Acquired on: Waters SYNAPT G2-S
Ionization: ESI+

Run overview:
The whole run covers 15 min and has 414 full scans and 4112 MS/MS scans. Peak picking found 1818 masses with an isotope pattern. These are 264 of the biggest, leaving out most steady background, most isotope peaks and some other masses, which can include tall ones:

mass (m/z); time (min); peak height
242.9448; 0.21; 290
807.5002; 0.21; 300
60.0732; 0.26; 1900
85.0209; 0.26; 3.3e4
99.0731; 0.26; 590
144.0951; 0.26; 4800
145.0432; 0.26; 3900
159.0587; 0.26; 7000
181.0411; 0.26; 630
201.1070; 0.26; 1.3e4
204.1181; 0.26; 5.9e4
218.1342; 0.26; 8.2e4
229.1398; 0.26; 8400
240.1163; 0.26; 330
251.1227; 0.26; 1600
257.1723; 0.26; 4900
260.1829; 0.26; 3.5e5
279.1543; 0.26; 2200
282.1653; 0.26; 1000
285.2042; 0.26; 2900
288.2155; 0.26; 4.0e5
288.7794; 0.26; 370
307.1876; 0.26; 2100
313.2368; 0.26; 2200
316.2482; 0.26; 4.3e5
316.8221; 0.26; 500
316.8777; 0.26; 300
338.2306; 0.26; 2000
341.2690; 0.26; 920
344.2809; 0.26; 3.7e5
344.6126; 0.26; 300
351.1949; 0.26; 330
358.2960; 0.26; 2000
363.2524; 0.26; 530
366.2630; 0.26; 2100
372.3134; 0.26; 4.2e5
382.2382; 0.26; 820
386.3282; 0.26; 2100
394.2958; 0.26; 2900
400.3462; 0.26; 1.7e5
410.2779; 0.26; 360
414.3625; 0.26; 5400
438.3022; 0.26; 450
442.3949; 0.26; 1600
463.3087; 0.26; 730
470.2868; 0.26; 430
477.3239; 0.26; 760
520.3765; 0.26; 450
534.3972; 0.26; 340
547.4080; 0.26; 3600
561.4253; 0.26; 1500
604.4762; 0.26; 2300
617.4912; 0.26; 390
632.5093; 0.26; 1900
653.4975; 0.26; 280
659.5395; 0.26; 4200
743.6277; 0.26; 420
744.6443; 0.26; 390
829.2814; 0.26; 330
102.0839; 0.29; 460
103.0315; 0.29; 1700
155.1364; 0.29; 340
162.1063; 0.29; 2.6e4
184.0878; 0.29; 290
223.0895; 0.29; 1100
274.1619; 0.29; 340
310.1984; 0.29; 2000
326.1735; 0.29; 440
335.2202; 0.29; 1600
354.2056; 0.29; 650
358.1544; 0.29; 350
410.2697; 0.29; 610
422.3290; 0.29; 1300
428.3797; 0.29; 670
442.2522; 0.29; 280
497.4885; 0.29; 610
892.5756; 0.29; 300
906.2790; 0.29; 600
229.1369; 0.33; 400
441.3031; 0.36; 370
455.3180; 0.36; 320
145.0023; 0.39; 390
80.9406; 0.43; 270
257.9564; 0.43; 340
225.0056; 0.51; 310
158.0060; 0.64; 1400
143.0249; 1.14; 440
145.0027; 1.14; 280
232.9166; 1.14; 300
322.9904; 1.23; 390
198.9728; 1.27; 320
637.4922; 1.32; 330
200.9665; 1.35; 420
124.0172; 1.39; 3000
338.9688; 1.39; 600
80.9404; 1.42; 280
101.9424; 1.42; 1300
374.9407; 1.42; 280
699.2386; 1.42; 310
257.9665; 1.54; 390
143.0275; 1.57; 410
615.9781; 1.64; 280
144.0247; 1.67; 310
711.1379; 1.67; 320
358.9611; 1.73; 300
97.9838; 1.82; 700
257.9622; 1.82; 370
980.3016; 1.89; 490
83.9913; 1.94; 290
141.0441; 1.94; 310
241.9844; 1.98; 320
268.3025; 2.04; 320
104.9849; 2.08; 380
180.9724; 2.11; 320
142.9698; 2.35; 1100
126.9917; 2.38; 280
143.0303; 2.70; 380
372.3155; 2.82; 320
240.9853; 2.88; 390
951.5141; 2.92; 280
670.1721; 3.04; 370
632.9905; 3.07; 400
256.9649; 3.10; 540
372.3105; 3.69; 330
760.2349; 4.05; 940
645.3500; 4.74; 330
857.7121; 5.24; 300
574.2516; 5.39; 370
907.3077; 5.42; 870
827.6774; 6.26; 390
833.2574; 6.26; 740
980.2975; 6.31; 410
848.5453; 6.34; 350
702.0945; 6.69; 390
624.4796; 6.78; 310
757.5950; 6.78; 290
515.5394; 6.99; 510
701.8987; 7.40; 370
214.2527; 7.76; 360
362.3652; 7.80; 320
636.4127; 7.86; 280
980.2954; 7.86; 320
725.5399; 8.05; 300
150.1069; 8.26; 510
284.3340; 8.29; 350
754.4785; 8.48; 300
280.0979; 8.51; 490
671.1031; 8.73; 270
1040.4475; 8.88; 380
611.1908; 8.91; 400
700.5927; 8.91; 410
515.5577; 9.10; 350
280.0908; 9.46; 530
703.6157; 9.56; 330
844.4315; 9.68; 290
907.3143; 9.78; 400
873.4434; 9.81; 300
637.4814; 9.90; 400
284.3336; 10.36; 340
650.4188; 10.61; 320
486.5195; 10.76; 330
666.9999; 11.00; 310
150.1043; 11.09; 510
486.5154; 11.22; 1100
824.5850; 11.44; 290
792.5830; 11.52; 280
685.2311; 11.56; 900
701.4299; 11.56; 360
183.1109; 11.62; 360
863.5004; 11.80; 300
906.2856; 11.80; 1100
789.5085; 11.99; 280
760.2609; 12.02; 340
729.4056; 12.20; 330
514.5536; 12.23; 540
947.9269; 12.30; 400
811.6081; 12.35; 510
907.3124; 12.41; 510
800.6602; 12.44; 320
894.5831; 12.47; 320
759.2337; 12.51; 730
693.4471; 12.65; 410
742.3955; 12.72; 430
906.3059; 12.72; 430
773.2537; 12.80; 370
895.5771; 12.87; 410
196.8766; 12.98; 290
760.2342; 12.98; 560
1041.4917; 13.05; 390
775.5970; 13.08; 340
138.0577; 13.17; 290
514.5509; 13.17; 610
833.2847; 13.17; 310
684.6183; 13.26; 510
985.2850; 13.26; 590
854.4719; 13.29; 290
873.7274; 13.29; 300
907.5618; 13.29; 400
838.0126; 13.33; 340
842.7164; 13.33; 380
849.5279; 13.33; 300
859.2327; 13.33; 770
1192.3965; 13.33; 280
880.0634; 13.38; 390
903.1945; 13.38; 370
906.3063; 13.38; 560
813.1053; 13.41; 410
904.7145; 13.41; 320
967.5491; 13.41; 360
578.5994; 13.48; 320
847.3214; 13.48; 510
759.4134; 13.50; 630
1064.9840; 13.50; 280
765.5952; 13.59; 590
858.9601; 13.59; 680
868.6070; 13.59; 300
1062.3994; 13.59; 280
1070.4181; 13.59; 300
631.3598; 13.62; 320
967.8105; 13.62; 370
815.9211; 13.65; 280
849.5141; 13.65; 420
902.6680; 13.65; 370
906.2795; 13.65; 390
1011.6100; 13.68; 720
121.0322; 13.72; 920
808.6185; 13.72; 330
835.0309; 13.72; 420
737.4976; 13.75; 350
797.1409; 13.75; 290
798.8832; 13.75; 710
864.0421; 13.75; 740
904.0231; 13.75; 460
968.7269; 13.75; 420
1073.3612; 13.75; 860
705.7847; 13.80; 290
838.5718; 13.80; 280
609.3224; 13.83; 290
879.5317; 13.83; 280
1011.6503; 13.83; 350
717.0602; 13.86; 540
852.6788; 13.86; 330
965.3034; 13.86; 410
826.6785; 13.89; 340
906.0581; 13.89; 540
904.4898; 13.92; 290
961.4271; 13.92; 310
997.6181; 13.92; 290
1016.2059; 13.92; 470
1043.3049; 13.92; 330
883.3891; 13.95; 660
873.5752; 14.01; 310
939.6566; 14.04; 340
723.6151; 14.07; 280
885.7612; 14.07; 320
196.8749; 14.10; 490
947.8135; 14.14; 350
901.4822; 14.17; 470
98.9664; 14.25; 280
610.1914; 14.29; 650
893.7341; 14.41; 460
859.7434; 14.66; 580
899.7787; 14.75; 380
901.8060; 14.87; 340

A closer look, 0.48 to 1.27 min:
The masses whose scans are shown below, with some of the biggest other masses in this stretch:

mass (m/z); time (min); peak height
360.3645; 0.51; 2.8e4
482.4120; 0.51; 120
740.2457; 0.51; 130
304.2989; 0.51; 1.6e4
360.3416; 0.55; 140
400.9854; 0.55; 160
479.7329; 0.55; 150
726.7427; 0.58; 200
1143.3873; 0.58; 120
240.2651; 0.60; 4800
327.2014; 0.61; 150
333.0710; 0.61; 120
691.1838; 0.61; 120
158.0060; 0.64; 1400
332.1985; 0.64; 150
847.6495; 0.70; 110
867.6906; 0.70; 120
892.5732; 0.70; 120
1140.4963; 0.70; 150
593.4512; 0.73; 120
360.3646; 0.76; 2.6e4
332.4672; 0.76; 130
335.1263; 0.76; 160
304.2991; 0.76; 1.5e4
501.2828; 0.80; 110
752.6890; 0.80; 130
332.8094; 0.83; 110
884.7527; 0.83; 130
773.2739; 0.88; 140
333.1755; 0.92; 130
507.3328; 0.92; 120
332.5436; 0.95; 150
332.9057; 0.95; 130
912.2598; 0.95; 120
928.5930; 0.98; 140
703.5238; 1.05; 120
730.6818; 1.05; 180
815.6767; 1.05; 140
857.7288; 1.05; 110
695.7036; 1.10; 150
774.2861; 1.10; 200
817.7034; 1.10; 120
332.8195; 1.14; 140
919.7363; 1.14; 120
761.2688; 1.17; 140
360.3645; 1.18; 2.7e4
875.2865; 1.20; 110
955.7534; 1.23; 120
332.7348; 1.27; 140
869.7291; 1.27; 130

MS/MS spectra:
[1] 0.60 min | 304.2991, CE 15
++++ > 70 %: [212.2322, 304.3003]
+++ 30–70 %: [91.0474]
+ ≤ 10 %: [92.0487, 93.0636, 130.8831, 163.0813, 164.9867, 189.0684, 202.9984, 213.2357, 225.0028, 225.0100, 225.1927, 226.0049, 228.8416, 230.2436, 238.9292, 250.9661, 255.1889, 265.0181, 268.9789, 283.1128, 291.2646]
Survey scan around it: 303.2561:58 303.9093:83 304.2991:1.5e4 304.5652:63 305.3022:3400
Composition C21H38N+; not identified further. This scan alone may not settle the call. Much of the strong signal is not assigned to this ion.

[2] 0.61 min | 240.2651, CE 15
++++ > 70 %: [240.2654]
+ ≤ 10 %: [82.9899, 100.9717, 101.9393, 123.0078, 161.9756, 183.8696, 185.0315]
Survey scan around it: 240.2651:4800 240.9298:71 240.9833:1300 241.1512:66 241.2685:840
Composition C16H34N+; not identified further. May be an in-source fragment.

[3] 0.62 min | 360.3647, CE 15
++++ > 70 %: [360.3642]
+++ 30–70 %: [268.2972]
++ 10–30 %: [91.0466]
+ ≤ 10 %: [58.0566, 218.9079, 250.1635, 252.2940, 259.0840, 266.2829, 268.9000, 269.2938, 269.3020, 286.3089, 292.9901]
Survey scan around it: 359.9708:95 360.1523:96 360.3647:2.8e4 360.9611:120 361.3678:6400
Likely Cetalkonium, CCCCCCCCCCCCCCCC[N+](C)(C)Cc1ccccc1 or a close isomer (C25H46N, [M]+). This scan alone may not settle the call.

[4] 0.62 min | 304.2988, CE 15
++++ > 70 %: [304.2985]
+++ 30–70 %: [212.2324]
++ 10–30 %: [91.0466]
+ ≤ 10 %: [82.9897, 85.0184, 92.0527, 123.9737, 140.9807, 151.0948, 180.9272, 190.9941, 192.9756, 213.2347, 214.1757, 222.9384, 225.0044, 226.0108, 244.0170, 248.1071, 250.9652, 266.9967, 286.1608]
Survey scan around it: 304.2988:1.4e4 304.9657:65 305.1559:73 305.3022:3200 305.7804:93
Composition C21H38N+; not identified further. This scan alone may not settle the call.

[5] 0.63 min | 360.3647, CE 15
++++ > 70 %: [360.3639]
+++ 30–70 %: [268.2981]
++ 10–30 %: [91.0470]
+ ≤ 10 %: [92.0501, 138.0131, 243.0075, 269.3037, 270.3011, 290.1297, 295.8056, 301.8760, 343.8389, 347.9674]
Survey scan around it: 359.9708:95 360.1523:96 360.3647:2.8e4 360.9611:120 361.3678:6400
[M]+ of C25H46N; a weak lead is Cetalkonium, CCCCCCCCCCCCCCCC[N+](C)(C)Cc1ccccc1 or something close to it.

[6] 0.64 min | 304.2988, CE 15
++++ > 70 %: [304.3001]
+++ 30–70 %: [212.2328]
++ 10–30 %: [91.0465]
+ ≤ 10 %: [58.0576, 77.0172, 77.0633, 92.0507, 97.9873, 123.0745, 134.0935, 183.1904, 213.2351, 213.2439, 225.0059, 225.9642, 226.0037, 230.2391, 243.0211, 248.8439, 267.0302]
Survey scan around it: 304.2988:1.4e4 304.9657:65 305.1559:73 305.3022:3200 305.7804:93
Composition C21H38N+; not identified further. This scan alone may not settle the call.

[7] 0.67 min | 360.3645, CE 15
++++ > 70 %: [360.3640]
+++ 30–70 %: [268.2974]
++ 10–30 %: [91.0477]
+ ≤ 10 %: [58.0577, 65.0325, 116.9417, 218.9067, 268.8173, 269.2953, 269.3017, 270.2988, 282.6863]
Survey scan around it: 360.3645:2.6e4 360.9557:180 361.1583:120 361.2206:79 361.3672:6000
Likely Cetalkonium, CCCCCCCCCCCCCCCC[N+](C)(C)Cc1ccccc1 or a close isomer (C25H46N, [M]+). This scan alone may not settle the call.

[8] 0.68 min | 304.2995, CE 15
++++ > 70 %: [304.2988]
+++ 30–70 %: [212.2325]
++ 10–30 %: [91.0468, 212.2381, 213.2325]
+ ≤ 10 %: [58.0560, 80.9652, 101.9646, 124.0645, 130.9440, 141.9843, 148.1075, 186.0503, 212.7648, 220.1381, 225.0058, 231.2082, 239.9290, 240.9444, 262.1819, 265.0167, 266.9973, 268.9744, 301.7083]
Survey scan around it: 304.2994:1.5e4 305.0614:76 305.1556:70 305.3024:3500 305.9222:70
Assigned ions: 231.2082 C17H27+, 212.2381 C14H30N+. Ion formula probably C21H38N+.

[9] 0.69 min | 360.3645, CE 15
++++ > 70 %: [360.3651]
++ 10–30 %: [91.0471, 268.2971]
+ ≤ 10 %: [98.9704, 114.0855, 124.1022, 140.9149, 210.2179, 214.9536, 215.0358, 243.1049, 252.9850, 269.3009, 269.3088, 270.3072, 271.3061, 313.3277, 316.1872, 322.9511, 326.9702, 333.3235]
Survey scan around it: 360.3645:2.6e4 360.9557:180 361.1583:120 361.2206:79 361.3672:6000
Likely Cetalkonium, CCCCCCCCCCCCCCCC[N+](C)(C)Cc1ccccc1 or a close isomer (C25H46N, [M]+). Class: Benzene and substituted derivatives. This scan alone may not settle the call.

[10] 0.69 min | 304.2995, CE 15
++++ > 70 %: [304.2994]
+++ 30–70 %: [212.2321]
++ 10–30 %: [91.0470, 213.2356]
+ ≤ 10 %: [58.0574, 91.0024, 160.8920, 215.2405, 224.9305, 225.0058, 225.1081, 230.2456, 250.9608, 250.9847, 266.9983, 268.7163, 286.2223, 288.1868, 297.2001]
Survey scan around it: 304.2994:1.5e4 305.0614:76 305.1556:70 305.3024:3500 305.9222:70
Composition C21H38N+; not identified further. This scan alone may not settle the call.

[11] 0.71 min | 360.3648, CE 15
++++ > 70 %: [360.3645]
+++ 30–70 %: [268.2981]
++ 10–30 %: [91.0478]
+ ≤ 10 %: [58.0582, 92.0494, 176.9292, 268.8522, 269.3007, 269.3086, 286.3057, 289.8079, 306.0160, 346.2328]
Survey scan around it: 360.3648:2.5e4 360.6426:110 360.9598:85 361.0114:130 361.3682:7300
Likely Cetalkonium, CCCCCCCCCCCCCCCC[N+](C)(C)Cc1ccccc1 or a close isomer (C25H46N, [M]+). Class: Benzene and substituted derivatives. This scan alone may not settle the call.

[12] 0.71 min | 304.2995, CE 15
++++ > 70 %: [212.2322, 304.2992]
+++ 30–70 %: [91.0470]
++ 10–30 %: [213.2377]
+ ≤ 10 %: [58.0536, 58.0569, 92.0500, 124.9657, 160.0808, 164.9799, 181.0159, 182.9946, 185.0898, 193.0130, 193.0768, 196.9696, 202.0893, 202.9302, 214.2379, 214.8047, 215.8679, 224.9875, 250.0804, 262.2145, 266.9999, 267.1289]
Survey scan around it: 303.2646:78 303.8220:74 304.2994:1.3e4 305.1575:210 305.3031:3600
Composition C21H38N+; not identified further. Much of the strong signal is not assigned to this ion.

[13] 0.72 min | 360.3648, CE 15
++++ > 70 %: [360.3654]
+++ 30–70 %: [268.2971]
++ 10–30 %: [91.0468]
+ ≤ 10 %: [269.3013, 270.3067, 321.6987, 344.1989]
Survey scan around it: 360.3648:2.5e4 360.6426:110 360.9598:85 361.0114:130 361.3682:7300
Likely Cetalkonium, CCCCCCCCCCCCCCCC[N+](C)(C)Cc1ccccc1 or a close isomer (C25H46N, [M]+). This scan alone may not settle the call.

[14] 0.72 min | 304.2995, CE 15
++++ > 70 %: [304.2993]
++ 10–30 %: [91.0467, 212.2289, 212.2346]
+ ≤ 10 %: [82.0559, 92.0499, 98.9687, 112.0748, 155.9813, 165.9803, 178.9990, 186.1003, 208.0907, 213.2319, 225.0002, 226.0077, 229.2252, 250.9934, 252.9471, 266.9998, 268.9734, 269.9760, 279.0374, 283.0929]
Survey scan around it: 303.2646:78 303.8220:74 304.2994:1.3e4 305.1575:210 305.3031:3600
Composition C21H38N+; not identified further. This scan alone may not settle the call.

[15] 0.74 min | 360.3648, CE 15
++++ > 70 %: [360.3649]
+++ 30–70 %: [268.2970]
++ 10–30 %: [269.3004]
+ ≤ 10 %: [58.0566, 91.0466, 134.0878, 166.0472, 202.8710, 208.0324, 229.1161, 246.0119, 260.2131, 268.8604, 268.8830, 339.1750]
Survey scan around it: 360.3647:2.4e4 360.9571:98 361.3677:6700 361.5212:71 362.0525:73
Likely Cetalkonium, CCCCCCCCCCCCCCCC[N+](C)(C)Cc1ccccc1 or a close isomer (C25H46N, [M]+). This scan alone may not settle the call.

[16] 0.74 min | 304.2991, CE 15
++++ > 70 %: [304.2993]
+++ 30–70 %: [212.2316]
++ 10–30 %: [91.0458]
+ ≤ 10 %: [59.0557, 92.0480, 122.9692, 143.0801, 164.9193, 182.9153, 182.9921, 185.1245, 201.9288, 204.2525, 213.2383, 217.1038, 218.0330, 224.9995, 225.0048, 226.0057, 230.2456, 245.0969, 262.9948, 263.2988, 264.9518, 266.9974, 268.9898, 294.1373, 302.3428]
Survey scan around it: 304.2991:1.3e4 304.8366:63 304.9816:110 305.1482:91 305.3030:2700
Composition C21H38N+; not identified further. This scan alone may not settle the call.

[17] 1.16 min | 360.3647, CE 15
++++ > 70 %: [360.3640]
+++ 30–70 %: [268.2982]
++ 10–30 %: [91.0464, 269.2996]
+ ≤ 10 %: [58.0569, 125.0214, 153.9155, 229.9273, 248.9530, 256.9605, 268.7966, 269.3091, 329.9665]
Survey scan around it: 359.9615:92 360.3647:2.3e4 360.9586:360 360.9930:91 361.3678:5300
Likely Cetalkonium, CCCCCCCCCCCCCCCC[N+](C)(C)Cc1ccccc1 or a close isomer (C25H46N, [M]+). This scan alone may not settle the call.

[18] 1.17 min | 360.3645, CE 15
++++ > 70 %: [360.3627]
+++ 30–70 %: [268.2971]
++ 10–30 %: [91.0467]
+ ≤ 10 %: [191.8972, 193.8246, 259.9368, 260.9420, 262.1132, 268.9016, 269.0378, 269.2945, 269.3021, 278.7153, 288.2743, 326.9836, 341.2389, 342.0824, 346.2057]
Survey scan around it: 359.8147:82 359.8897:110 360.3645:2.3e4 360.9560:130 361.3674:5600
Likely Cetalkonium, CCCCCCCCCCCCCCCC[N+](C)(C)Cc1ccccc1 or a close isomer (C25H46N, [M]+). This scan alone may not settle the call.

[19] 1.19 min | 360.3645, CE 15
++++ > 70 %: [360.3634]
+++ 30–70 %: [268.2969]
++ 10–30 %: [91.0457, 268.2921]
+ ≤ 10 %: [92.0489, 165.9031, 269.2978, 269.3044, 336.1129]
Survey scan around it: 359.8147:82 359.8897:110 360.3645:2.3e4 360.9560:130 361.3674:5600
Likely Cetalkonium, CCCCCCCCCCCCCCCC[N+](C)(C)Cc1ccccc1 or a close isomer (C25H46N, [M]+). This scan alone may not settle the call.

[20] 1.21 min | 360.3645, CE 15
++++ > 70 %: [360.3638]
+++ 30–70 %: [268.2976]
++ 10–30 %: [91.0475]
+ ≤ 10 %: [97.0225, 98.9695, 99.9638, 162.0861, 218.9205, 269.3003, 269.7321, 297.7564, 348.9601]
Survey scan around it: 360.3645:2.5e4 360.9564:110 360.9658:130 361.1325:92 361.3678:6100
Likely Cetalkonium, CCCCCCCCCCCCCCCC[N+](C)(C)Cc1ccccc1 or a close isomer (C25H46N, [M]+). Class: Benzene and substituted derivatives. This scan alone may not settle the call.

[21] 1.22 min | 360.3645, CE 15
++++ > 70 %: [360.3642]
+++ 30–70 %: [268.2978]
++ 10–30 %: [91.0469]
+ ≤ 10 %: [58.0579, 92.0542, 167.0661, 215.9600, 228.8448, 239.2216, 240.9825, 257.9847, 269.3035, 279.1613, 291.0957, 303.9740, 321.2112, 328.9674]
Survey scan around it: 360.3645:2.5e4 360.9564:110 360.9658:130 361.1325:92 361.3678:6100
Likely Cetalkonium, CCCCCCCCCCCCCCCC[N+](C)(C)Cc1ccccc1 or a close isomer (C25H46N, [M]+). This scan alone may not settle the call.

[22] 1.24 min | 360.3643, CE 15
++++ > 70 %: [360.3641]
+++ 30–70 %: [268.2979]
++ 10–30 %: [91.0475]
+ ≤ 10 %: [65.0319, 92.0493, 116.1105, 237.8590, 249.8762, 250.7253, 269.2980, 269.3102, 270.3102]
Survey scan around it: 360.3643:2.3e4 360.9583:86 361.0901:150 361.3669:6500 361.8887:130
Likely Cetalkonium, CCCCCCCCCCCCCCCC[N+](C)(C)Cc1ccccc1 or a close isomer (C25H46N, [M]+). This scan alone may not settle the call.

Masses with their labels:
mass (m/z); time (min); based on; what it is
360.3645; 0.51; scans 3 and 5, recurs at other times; likely Cetalkonium or an isomer, C25H46N [M]+, usually a lab contaminant (perhaps background, or a peak's tail)
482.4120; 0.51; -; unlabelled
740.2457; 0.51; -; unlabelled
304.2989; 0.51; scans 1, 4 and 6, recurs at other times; probably C21H38N+ (the spectrum may be mixed) (perhaps background, or a peak's tail)
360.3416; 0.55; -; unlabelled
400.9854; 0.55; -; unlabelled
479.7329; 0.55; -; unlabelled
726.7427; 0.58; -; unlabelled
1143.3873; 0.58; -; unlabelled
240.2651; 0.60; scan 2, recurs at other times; probably C16H34N+ (perhaps background, or a peak's tail)
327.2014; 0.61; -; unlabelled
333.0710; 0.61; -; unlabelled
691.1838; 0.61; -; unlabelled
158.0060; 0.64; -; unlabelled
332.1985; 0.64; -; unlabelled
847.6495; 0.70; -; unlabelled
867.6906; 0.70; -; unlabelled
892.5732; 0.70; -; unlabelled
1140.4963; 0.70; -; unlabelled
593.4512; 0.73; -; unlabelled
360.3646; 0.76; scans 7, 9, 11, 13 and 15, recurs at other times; likely Cetalkonium or an isomer, C25H46N [M]+, usually a lab contaminant (perhaps background, or a peak's tail)
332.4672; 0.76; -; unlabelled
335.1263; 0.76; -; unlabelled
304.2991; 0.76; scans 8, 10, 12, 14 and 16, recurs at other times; tentatively C21H38N+ (perhaps background, or a peak's tail)
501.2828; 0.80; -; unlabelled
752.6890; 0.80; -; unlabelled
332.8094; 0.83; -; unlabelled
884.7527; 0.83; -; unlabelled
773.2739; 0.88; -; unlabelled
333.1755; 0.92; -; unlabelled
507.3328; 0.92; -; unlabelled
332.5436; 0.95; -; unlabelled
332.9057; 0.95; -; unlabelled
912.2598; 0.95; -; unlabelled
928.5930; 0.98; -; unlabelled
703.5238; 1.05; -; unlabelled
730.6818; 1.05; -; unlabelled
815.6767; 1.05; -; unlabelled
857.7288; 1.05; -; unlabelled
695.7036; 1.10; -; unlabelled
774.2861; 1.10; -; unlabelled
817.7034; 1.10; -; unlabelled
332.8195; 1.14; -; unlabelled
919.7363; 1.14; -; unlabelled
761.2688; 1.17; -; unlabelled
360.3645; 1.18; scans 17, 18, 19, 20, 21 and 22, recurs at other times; likely Cetalkonium or an isomer, C25H46N [M]+, usually a lab contaminant (perhaps background, or a peak's tail)
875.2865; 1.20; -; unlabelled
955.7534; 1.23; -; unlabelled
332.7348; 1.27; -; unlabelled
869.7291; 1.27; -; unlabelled